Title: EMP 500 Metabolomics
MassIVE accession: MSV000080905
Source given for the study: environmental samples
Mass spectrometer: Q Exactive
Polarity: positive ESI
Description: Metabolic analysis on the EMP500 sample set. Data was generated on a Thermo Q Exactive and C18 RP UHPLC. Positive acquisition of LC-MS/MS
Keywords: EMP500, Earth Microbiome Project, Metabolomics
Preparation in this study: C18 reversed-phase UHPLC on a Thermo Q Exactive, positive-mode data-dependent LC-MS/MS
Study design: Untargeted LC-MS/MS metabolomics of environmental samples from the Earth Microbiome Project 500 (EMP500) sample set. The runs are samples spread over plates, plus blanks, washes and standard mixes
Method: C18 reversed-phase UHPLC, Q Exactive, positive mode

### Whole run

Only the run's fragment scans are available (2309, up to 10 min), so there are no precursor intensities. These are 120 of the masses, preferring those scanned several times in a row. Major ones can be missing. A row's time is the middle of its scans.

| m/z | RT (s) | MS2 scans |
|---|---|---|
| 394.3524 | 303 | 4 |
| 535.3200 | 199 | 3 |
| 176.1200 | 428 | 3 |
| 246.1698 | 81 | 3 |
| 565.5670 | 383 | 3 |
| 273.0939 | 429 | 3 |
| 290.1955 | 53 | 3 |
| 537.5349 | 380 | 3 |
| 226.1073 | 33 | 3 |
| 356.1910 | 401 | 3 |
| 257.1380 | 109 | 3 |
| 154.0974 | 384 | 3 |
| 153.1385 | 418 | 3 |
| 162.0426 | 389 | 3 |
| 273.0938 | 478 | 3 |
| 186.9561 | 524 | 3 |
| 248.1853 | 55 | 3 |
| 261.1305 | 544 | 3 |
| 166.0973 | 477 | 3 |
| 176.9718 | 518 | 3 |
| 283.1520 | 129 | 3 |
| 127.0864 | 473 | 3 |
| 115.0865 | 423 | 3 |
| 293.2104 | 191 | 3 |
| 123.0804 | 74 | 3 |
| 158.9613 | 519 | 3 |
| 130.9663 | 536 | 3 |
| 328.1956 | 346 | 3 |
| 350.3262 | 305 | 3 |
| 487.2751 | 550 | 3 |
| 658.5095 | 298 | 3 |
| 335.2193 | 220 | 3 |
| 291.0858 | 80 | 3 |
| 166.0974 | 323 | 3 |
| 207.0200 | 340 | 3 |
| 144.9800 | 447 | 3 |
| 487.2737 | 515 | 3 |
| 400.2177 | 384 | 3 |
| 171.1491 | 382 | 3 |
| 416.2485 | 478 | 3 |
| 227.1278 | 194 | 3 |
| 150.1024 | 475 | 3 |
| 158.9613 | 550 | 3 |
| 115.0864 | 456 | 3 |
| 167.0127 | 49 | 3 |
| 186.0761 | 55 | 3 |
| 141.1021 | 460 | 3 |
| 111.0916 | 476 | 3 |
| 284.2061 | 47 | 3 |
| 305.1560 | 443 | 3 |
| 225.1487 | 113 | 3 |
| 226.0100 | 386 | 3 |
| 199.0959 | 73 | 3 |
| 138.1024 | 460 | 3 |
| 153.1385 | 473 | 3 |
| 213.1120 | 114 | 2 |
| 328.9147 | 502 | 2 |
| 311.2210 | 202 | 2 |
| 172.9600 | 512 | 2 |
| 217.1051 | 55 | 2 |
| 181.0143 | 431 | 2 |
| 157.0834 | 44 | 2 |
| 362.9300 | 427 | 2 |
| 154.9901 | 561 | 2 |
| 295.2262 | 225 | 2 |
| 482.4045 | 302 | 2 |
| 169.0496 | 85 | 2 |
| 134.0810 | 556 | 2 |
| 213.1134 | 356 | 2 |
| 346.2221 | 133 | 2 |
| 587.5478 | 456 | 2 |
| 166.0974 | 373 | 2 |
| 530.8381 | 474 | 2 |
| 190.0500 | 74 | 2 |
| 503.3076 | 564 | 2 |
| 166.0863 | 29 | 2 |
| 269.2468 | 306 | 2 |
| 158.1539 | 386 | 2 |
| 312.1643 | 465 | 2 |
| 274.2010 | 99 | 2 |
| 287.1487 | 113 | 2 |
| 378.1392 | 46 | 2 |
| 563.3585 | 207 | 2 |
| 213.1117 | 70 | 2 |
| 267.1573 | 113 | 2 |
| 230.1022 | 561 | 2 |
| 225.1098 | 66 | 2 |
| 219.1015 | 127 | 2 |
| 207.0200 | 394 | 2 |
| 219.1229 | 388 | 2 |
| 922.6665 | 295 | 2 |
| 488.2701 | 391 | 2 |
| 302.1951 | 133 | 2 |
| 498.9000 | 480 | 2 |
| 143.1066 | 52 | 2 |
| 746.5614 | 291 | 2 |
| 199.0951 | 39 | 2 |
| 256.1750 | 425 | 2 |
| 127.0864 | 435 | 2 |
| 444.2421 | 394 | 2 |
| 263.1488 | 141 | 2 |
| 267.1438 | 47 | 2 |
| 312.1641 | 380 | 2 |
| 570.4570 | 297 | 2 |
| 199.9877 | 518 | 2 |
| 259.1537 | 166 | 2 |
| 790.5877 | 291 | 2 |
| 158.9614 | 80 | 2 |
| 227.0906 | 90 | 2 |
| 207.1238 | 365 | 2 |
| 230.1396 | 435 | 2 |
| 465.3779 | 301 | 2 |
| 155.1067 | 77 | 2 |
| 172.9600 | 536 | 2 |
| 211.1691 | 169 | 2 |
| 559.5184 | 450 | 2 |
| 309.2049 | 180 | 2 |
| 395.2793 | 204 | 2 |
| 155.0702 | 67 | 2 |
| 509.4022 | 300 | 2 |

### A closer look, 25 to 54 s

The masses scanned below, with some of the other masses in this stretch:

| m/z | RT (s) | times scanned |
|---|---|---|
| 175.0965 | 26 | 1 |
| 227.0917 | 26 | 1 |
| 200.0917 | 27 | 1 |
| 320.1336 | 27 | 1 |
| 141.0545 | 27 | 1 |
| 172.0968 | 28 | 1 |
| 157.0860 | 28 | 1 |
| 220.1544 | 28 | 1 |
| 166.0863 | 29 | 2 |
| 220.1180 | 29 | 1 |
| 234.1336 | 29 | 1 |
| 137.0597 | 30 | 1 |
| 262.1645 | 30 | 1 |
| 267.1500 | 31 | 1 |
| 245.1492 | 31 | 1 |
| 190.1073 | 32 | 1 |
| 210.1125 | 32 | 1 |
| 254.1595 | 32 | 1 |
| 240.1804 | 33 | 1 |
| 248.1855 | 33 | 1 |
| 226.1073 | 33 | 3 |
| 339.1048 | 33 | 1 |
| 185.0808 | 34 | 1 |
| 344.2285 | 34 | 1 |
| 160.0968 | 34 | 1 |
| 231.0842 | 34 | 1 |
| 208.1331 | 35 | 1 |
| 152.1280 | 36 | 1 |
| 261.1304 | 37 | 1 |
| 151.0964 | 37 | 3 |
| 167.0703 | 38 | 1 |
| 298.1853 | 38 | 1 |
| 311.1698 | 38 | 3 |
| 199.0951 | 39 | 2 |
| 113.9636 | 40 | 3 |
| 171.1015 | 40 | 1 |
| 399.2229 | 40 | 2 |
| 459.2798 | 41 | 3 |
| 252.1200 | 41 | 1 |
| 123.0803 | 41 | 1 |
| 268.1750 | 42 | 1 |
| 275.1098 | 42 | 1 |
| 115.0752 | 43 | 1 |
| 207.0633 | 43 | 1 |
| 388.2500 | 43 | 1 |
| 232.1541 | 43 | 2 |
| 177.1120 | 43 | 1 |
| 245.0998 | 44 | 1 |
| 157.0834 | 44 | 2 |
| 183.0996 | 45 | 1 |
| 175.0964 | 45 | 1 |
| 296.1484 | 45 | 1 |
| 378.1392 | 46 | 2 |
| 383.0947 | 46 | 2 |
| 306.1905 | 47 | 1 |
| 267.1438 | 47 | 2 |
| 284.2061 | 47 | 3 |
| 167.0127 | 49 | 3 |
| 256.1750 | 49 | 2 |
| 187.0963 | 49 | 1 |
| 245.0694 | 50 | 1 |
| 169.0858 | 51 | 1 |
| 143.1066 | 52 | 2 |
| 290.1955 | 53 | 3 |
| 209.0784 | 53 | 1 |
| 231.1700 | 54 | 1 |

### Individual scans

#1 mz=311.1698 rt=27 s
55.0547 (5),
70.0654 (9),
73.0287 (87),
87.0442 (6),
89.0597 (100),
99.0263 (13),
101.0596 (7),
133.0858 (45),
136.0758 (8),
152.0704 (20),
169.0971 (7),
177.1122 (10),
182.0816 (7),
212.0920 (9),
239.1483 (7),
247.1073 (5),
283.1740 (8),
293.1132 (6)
[M+H]+ of C13H26O8; best candidate, uncertain: O=COCCOCCOCCOCCOCCOCCO.
Structure candidates for C13H26O8 [M+H]+, most likely first: O=COCCOCCOCCOCCOCCOCCO: 51%; O=C(O)CCOCCOCCOCCOCCOCCO: 5%; not listed: 44%
Fragment ions: 55.0547 = C4H7+; 73.0287 = C3H5O2+; 87.0442 = C4H7O2+; 89.0597 = C4H9O2+; 101.0596 = C5H9O2+; 133.0858 = C6H13O3+; 177.1122 = C8H17O4+; 239.1483 = C10H23O6+; 283.1740 = C12H27O7+

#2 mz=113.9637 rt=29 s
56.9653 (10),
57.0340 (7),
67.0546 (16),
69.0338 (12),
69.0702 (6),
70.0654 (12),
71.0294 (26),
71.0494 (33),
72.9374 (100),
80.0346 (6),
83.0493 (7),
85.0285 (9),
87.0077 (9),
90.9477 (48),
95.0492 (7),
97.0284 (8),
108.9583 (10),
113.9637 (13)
Probably not a sample metabolite as such: iron adduct ion, FeC2H4NO+.

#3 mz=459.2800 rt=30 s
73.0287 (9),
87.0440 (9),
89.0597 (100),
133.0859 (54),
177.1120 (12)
[M+H]+ of C20H42O11; best candidate, uncertain: decaethylene glycol, OCCOCCOCCOCCOCCOCCOCCOCCOCCOCCO.
Structure candidates for C20H42O11 [M+H]+, most likely first: decaethylene glycol, OCCOCCOCCOCCOCCOCCOCCOCCOCCOCCO: 67%; not listed: 33%
Fragment ions: 73.0287 = C3H5O2+; 87.0440 = C4H7O2+; 89.0597 = C4H9O2+; 133.0859 = C6H13O3+; 177.1120 = C8H17O4+

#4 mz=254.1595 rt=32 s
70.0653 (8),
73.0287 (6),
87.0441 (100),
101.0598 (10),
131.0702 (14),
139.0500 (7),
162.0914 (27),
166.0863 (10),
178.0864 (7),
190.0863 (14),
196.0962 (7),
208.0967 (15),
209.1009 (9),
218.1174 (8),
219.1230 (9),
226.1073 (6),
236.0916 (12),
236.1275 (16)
Tentative composition C10H24NO6+.
Fragment ions: 70.0653 = C4H8N+; 73.0287 = C3H5O2+; 87.0441 = C4H7O2+; 101.0598 = C5H9O2+; 131.0702 = C6H11O3+; 166.0863 = C9H12NO2+; 209.1009 = C8H17O6+; 219.1230 = C10H19O5+

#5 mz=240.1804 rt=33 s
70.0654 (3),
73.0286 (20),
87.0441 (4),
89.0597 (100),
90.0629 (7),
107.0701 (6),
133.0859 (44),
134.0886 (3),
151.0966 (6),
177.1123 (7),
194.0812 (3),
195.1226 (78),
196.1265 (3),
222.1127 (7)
[M+NH4]+ of C10H22O5; best candidate, uncertain: 3,6,9,12-Tetraoxatetradecan-1-ol, CCOCCOCCOCCOCCO.
Structure candidates for C10H22O5 [M+NH4]+, most likely first: 3,6,9,12-Tetraoxatetradecan-1-ol, CCOCCOCCOCCOCCO: 53%; not listed: 47%
Fragment ions: 73.0286 = C3H5O2+; 87.0441 = C4H7O2+; 89.0597 = C4H9O2+; 107.0701 = C4H11O3+; 151.0966 = C6H15O4+; 177.1123 = C8H17O4+; 195.1226 = C8H19O5+

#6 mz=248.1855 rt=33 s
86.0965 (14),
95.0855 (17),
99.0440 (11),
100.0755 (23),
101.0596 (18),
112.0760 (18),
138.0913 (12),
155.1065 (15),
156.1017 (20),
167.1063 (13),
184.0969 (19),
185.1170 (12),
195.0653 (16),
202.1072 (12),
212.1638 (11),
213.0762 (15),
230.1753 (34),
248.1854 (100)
Tentative composition C12H26NO4+.
Fragment ions: 86.0965 = C5H12N+; 95.0855 = C7H11+; 99.0440 = C5H7O2+; 100.0755 = C5H10NO+; 101.0596 = C5H9O2+; 112.0760 = C6H10NO+; 155.1065 = C9H15O2+; 167.1063 = C10H15O2+; 185.1170 = C10H17O3+; 212.1638 = C12H22NO2+; 230.1753 = C12H24NO3+; 248.1854 = precursor

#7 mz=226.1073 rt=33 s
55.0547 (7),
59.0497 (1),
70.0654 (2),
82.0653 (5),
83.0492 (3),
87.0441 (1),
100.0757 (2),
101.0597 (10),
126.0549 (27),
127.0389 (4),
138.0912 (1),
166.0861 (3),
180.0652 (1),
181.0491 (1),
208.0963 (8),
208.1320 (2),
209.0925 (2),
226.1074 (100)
C11H16NO4+; most likely C11H15NO4 as [M+H]+. No structure assigned.
Structure candidates for C11H15NO4 [M+H]+, most likely first: 5-(3-hydroxy-2-methyl-4-oxo-1-pyridinyl)pentanoic acid, Cc1c(O)c(=O)ccn1CCCCC(=O)O: 17%; Cc1cc(O)cc(=O)n1CCCCC(=O)O (in silico): 6%; not listed: 77%
Fragment ions: 55.0547 = C4H7+; 59.0497 = C3H7O+; 70.0654 = C4H8N+; 82.0653 = C5H8N+; 83.0492 = C5H7O+; 87.0441 = C4H7O2+; 100.0757 = C5H10NO+; 101.0597 = C5H9O2+; 126.0549 = C6H8NO2+; 127.0389 = C6H7O3+; 138.0912 = C8H12NO+; 166.0861 = C9H12NO2+; 180.0652 = C9H10NO3+; 181.0491 = C9H9O4+; 208.0963 = C11H14NO3+; 226.1074 = precursor

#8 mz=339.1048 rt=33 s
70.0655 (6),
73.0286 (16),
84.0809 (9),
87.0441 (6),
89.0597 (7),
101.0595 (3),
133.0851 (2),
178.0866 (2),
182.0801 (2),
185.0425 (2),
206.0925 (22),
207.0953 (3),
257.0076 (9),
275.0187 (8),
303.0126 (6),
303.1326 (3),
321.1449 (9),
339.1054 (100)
Small ions: 89.0597 C4H9O2+, 87.0441 C4H7O2+, 84.0809 C5H10N+, 73.0286 C3H5O2+, 70.0655 C4H8N+. Formula: undetermined. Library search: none.

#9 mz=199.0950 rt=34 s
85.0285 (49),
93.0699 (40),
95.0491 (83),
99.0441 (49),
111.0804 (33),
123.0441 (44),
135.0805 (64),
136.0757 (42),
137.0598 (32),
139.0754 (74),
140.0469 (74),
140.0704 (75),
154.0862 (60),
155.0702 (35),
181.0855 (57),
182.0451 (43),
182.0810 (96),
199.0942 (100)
Losses from the precursor: H2O to 181.0855. Small ions: 154.0862 C8H12NO2+, 136.0757 C8H10NO+, 135.0805 C9H11O+, 123.0441 C7H7O2+, 111.0804 C7H11O+, 99.0441 C5H7O2+, 95.0491 C6H7O+, 93.0699 C7H9+, 85.0285 C4H5O2+. Formula: undetermined. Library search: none.

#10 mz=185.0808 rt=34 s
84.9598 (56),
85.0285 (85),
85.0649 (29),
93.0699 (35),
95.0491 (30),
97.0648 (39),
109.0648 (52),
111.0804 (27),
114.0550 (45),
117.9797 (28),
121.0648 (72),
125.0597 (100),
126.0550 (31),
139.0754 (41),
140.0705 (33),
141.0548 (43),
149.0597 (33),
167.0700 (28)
C9H13O4+; most likely C9H12O4 as [M+H]+. No structure assigned.
Fragment ions: 85.0285 = C4H5O2+; 85.0649 = C5H9O+; 93.0699 = C7H9+; 95.0491 = C6H7O+; 97.0648 = C6H9O+; 109.0648 = C7H9O+; 111.0804 = C7H11O+; 121.0648 = C8H9O+; 125.0597 = C7H9O2+; 139.0754 = C8H11O2+; 141.0548 = C7H9O3+; 149.0597 = C9H9O2+; 167.0700 = C9H11O3+

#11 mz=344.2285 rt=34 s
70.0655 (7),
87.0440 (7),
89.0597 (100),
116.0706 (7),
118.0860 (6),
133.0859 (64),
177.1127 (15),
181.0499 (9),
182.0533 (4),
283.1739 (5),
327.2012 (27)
C14H30O8, seen as [M+NH4]+; assigned to heptaethylene glycol, OCCOCCOCCOCCOCCOCCOCCO.
Structure candidates for C14H30O8 [M+NH4]+, most likely first: heptaethylene glycol, OCCOCCOCCOCCOCCOCCOCCO: 94%; not listed: 6%
Fragment ions: 87.0440 = C4H7O2+; 89.0597 = C4H9O2+; 133.0859 = C6H13O3+; 177.1127 = C8H17O4+; 283.1739 = C12H27O7+; 327.2012 = C14H31O8+

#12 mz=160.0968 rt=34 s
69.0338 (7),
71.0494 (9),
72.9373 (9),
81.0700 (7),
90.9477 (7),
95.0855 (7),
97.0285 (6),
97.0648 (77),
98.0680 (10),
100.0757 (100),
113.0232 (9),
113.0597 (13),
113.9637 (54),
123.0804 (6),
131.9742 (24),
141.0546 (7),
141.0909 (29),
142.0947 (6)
C7H14NO3+; most likely C7H13NO3 as [M+H]+. No structure assigned.
Structure candidates for C7H13NO3 [M+H]+, most likely first: C2:0 N-Acyl 5-aminovaleric acid, CC(=O)NCCCCC(=O)O: 10%; not listed: 90%
Fragment ions: 69.0338 = C4H5O+; 71.0494 = C4H7O+; 81.0700 = C6H9+; 97.0285 = C5H5O2+; 97.0648 = C6H9O+; 100.0757 = C5H10NO+; 113.0597 = C6H9O2+

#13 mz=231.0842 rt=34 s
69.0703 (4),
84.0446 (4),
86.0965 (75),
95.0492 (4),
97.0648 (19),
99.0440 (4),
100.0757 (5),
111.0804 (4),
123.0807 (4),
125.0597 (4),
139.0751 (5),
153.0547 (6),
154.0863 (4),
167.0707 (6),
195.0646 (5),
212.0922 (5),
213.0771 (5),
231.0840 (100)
Small ions: 100.0757 C5H10NO+, 95.0492 C6H7O+, 69.0703 C5H9+. Formula: undetermined. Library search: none.

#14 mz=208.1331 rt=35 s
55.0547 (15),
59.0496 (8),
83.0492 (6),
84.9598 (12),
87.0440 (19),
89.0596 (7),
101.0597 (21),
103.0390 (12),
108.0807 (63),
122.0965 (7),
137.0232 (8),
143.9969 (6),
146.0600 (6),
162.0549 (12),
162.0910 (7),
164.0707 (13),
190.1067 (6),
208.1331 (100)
Composition C12H18NO2+; not identified further.
Fragment ions: 55.0547 = C4H7+; 59.0496 = C3H7O+; 83.0492 = C5H7O+; 87.0440 = C4H7O2+; 101.0597 = C5H9O2+; 108.0807 = C7H10N+; 122.0965 = C8H12N+; 146.0600 = C9H8NO+; 162.0910 = C10H12NO+; 164.0707 = C9H10NO2+; 208.1331 = precursor

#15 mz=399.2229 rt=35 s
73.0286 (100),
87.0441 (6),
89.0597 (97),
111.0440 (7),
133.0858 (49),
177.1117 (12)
C17H35O10+; most likely C17H34O10 as [M+H]+. No structure assigned.
Structure candidates for C17H34O10 [M+H]+, most likely first: O=COCCOCCOCCOCCOCCOCCOCCOCCO (in silico): 17%; O=C(O)CCOCCOCCOCCOCCOCCOCCOCCO: 15%; not listed: 68%
Fragment ions: 73.0286 = C3H5O2+; 87.0441 = C4H7O2+; 89.0597 = C4H9O2+; 111.0440 = C6H7O2+; 133.0858 = C6H13O3+; 177.1117 = C8H17O4+

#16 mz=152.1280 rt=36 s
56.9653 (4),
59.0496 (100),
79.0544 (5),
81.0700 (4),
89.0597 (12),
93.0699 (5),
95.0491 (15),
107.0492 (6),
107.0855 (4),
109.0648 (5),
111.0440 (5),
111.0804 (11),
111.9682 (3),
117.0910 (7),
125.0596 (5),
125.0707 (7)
C6H18NO3+; most likely C6H14O3 as [M+NH4]+. No structure assigned.
Fragment ions: 59.0496 = C3H7O+; 89.0597 = C4H9O2+; 117.0910 = C6H13O2+

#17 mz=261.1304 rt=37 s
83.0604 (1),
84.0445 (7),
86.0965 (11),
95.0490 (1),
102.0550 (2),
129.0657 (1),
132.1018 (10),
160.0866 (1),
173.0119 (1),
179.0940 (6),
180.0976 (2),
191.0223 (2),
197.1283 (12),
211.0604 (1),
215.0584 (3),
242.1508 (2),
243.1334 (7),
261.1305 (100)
Small ions: 132.1018 C6H14NO2+, 129.0657 C5H9N2O2+, 102.0550 C4H8NO2+, 86.0965 C5H12N+, 84.0445 C4H6NO+, 83.0604 C4H7N2+. Formula: undetermined. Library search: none.

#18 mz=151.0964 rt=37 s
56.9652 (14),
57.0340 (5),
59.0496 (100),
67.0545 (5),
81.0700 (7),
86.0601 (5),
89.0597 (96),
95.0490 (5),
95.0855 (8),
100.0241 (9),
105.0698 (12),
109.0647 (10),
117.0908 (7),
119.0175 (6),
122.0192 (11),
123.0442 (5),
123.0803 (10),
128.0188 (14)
C6H15O4+; most likely C6H14O4 as [M+H]+. No structure assigned.
Structure candidates for C6H14O4 [M+H]+, most likely first: Triethylene glycol, OCCOCCOCCO: 25%; not listed: 75%
Fragment ions: 57.0340 = C3H5O+; 59.0496 = C3H7O+; 67.0545 = C5H7+; 89.0597 = C4H9O2+

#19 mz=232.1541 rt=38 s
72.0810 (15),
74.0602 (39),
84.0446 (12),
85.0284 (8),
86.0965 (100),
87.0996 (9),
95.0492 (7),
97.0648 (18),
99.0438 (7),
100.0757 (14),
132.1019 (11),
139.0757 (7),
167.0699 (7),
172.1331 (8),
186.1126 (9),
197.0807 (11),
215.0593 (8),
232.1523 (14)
Composition C11H22NO4+; not identified further.
Fragment ions: 72.0810 = C4H10N+; 74.0602 = C3H8NO+; 84.0446 = C4H6NO+; 85.0284 = C4H5O2+; 86.0965 = C5H12N+; 95.0492 = C6H7O+; 97.0648 = C6H9O+; 99.0438 = C5H7O2+; 100.0757 = C5H10NO+; 132.1019 = C6H14NO2+; 139.0757 = C8H11O2+; 172.1331 = C9H18NO2+; 186.1126 = C9H16NO3+; 232.1523 = precursor

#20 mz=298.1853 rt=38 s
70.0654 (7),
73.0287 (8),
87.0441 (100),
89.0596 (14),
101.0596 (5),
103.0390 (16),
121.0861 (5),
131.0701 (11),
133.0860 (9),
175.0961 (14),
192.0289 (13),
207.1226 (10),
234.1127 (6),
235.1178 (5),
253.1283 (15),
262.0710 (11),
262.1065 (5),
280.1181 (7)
C12H28NO7+; most likely C12H24O7 as [M+NH4]+. No structure assigned.
Structure candidates for C12H24O7 [M+NH4]+, most likely first: O=CCOCCOCCOCCOCCOCCO: 18%; 1,4,7,10,13,16-hexaoxacyclooctadecan-2-ol, OC1COCCOCCOCCOCCOCCO1: 6%; not listed: 76%
Fragment ions: 73.0287 = C3H5O2+; 87.0441 = C4H7O2+; 89.0596 = C4H9O2+; 101.0596 = C5H9O2+; 103.0390 = C4H7O3+; 121.0861 = C5H13O3+; 131.0701 = C6H11O3+; 133.0860 = C6H13O3+; 207.1226 = C9H19O5+; 235.1178 = C10H19O6+; 253.1283 = C10H21O7+

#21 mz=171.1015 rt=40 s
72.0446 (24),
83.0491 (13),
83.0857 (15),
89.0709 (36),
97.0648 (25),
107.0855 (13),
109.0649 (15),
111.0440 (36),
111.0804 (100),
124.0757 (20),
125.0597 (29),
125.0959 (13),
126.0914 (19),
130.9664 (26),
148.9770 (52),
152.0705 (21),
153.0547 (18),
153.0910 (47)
C9H15O3+; most likely C9H14O3 as [M+H]+. No structure assigned.
Fragment ions: 83.0491 = C5H7O+; 83.0857 = C6H11+; 97.0648 = C6H9O+; 107.0855 = C8H11+; 109.0649 = C7H9O+; 111.0440 = C6H7O2+; 111.0804 = C7H11O+; 125.0597 = C7H9O2+; 125.0959 = C8H13O+; 153.0910 = C9H13O2+

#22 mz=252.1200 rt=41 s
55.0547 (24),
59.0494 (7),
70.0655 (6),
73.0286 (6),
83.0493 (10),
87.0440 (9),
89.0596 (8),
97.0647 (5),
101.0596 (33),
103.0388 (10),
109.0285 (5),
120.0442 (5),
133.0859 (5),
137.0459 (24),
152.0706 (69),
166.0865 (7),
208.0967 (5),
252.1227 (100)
Small ions: 133.0859 C6H13O3+, 103.0388 C4H7O3+, 101.0596 C5H9O2+, 89.0596 C4H9O2+, 87.0440 C4H7O2+, 83.0493 C5H7O+, 73.0286 C3H5O2+, 70.0655 C4H8N+, 59.0494 C3H7O+, 55.0547 C4H7+. Ranked ion formulas (unconfirmed): C11H19NNaO4+ 0.16. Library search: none.

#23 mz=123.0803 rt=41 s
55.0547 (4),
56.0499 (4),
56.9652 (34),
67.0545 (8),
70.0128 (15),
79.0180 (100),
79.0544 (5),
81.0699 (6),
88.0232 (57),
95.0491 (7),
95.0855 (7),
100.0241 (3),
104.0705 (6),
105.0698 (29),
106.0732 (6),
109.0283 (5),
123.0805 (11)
C8H11O+; most likely C8H10O as [M+H]+. No structure assigned.
Fragment ions: 67.0545 = C5H7+; 79.0180 = C5H3O+; 79.0544 = C6H7+; 81.0699 = C6H9+; 95.0491 = C6H7O+; 95.0855 = C7H11+; 105.0698 = C8H9+; 123.0805 = precursor

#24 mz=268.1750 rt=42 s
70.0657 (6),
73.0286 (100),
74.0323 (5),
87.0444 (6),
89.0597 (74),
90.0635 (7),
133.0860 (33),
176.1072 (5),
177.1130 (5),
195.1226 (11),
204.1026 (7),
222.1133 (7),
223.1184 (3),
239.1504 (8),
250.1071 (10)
C11H26NO6+; most likely C11H22O6 as [M+NH4]+. No structure assigned.
Structure candidates for C11H22O6 [M+NH4]+, most likely first: 3-[2-[2-[2-(2-hydroxyethoxy)ethoxy]ethoxy]ethoxy]propanal, O=CCCOCCOCCOCCOCCO: 7%; OCCOCCOCCOCCC1OCCO1 (in silico): 5%; not listed: 88%
Fragment ions: 73.0286 = C3H5O2+; 87.0444 = C4H7O2+; 89.0597 = C4H9O2+; 133.0860 = C6H13O3+; 177.1130 = C8H17O4+; 195.1226 = C8H19O5+

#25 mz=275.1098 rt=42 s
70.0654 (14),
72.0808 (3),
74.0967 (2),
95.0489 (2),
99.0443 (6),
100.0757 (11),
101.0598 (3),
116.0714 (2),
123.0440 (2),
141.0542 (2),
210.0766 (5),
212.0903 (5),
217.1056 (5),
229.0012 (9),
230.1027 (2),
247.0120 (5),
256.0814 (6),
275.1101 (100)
Small ions: 123.0440 C7H7O2+, 101.0598 C5H9O2+, 100.0757 C5H10NO+, 99.0443 C5H7O2+, 74.0967 C4H12N+, 72.0808 C4H10N+, 70.0654 C4H8N+. Formula: undetermined. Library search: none.

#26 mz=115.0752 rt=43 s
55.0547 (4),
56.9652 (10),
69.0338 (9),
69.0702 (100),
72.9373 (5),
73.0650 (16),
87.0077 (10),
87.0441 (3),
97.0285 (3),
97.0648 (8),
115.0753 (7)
C6H11O2+; most likely C6H10O2 as [M+H]+. No structure assigned. Likely class: Lactones.
Fragment ions: 55.0547 = C4H7+; 69.0338 = C4H5O+; 69.0702 = C5H9+; 73.0650 = C4H9O+; 97.0648 = C6H9O+; 115.0753 = precursor

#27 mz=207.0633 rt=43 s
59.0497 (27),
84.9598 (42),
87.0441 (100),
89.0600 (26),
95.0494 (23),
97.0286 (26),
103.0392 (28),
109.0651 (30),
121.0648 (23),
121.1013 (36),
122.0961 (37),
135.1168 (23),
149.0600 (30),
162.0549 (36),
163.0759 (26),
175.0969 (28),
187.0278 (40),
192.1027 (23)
Tentative composition C9H12NaO4+. This ion alone may not settle the call.
Fragment ions: 59.0497 = C3H7O+; 87.0441 = C4H7O2+; 89.0600 = C4H9O2+; 95.0494 = C6H7O+; 97.0286 = C5H5O2+; 103.0392 = C4H7O3+; 109.0651 = C7H9O+; 121.0648 = C8H9O+; 149.0600 = C9H9O2+

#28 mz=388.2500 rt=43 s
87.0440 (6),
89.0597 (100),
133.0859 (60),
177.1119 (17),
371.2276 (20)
Small ions: 133.0859 C6H13O3+, 89.0597 C4H9O2+, 87.0440 C4H7O2+. Ranked ion formulas (unconfirmed): C20H38NO4S+ 0.42. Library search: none.

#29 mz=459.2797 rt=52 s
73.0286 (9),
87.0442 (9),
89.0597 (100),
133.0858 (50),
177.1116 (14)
[M+H]+ of C20H42O11; best candidate, uncertain: decaethylene glycol, OCCOCCOCCOCCOCCOCCOCCOCCOCCOCCO. Likely class: Organooxygen compounds.
Structure candidates for C20H42O11 [M+H]+, most likely first: decaethylene glycol, OCCOCCOCCOCCOCCOCCOCCOCCOCCOCCO: 67%; not listed: 33%
Fragment ions: 73.0286 = C3H5O2+; 87.0442 = C4H7O2+; 89.0597 = C4H9O2+; 133.0858 = C6H13O3+; 177.1116 = C8H17O4+

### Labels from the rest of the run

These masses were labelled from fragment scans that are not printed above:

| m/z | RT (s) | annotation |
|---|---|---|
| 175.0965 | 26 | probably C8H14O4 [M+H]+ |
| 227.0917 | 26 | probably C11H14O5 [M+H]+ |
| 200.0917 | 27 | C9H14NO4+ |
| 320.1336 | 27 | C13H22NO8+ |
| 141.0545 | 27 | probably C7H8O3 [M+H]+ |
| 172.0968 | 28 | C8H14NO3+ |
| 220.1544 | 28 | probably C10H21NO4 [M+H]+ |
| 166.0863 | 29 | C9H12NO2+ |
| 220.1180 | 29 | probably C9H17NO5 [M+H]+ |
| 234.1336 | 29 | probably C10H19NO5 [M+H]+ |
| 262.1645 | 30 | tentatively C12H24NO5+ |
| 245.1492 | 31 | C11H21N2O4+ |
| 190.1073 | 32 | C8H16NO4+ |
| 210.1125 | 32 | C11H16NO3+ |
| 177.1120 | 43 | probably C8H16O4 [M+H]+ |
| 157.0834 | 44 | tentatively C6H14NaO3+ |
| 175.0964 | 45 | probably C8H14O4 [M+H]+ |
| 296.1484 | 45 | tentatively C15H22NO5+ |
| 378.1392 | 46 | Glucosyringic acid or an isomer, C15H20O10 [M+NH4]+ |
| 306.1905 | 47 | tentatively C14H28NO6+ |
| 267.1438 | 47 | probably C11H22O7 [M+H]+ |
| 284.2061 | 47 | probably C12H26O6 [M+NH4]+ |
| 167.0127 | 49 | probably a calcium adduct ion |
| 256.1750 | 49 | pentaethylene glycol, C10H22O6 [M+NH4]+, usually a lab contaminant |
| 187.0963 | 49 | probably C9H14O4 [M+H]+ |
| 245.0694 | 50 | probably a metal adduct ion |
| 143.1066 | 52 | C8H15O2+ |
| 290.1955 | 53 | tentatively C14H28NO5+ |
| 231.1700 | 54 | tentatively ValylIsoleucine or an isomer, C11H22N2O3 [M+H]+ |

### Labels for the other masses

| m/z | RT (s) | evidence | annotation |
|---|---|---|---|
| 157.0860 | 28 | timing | probably [M+H-H2O]+ of the molecule that gives 175.0965 (C8H14O4) |
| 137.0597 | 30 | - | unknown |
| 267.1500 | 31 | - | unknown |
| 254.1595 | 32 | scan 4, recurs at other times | tentatively C10H24NO6+ (perhaps background, or a peak's tail) |
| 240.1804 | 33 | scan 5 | tentatively 3,6,9,12-Tetraoxatetradecan-1-ol, C10H22O5 [M+NH4]+, usually a lab contaminant |
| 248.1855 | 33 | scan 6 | tentatively C12H26NO4+ |
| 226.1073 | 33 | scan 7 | probably C11H15NO4 [M+H]+ |
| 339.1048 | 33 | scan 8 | unknown |
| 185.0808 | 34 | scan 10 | probably C9H12O4 [M+H]+ |
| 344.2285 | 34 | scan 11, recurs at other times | heptaethylene glycol, C14H30O8 [M+NH4]+, usually a lab contaminant (perhaps background, or a peak's tail) |
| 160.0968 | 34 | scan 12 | probably C7H13NO3 [M+H]+ |
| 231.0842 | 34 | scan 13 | unknown |
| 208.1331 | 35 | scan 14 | C12H18NO2+ |
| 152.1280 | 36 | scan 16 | probably C6H14O3 [M+NH4]+ |
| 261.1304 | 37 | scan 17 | unknown |
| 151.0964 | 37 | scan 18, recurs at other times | probably C6H14O4 [M+H]+ (perhaps background, or a peak's tail) |
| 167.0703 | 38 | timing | probably [M+H-H2O]+ of the molecule that gives 185.0808 (C9H12O4) |
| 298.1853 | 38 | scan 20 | probably C12H24O7 [M+NH4]+ |
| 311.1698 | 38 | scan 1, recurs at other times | tentatively O=COCCOCCOCCOCCOCCOCCO, C13H26O8 [M+H]+, usually a lab contaminant (perhaps background, or a peak's tail) |
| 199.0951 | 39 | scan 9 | unknown |
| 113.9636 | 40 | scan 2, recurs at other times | probably an iron adduct ion (perhaps background, or a peak's tail) |
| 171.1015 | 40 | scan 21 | probably C9H14O3 [M+H]+ |
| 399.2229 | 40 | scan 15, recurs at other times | probably C17H34O10 [M+H]+ (perhaps background, or a peak's tail) |
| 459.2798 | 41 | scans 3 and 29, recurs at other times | tentatively decaethylene glycol, C20H42O11 [M+H]+, usually a lab contaminant (perhaps background, or a peak's tail) |
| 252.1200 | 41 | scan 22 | unknown |
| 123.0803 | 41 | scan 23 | probably C8H10O [M+H]+ |
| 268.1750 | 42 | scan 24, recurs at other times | probably C11H22O6 [M+NH4]+ (perhaps background, or a peak's tail) |
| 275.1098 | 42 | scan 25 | unknown |
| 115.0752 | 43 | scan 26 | probably C6H10O2 [M+H]+ |
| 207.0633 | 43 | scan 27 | tentatively C9H12NaO4+ |
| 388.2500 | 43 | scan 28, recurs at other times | unknown (perhaps background, or a peak's tail) |
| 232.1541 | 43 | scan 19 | C11H22NO4+ |
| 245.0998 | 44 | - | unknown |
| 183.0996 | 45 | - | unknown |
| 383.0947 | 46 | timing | probably [M+Na]+ of the molecule that gives 378.1392 (Glucosyringic acid or an isomer) |
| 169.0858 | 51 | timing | probably [M+H-H2O]+ of the molecule that gives 187.0963 (C9H14O4) |
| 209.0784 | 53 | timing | probably [M+Na]+ of the molecule that gives 187.0963 (C9H14O4) |

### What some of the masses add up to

- At 26 s, 2 masses probably come from one molecule, C8H14O4: 175.0965 [M+H]+ and 157.0860 [M+H-H2O]+.
- At 34 s, 2 masses probably come from one molecule, C9H12O4: 185.0808 [M+H]+ and 167.0703 [M+H-H2O]+.
- At 46 s, 2 masses probably come from one molecule, Glucosyringic acid or an isomer (C15H20O10): 378.1392 [M+NH4]+ and 383.0947 [M+Na]+.
- At 49 s, 3 masses probably come from one molecule, C9H14O4: 187.0963 [M+H]+, 209.0784 [M+Na]+ and 169.0858 [M+H-H2O]+.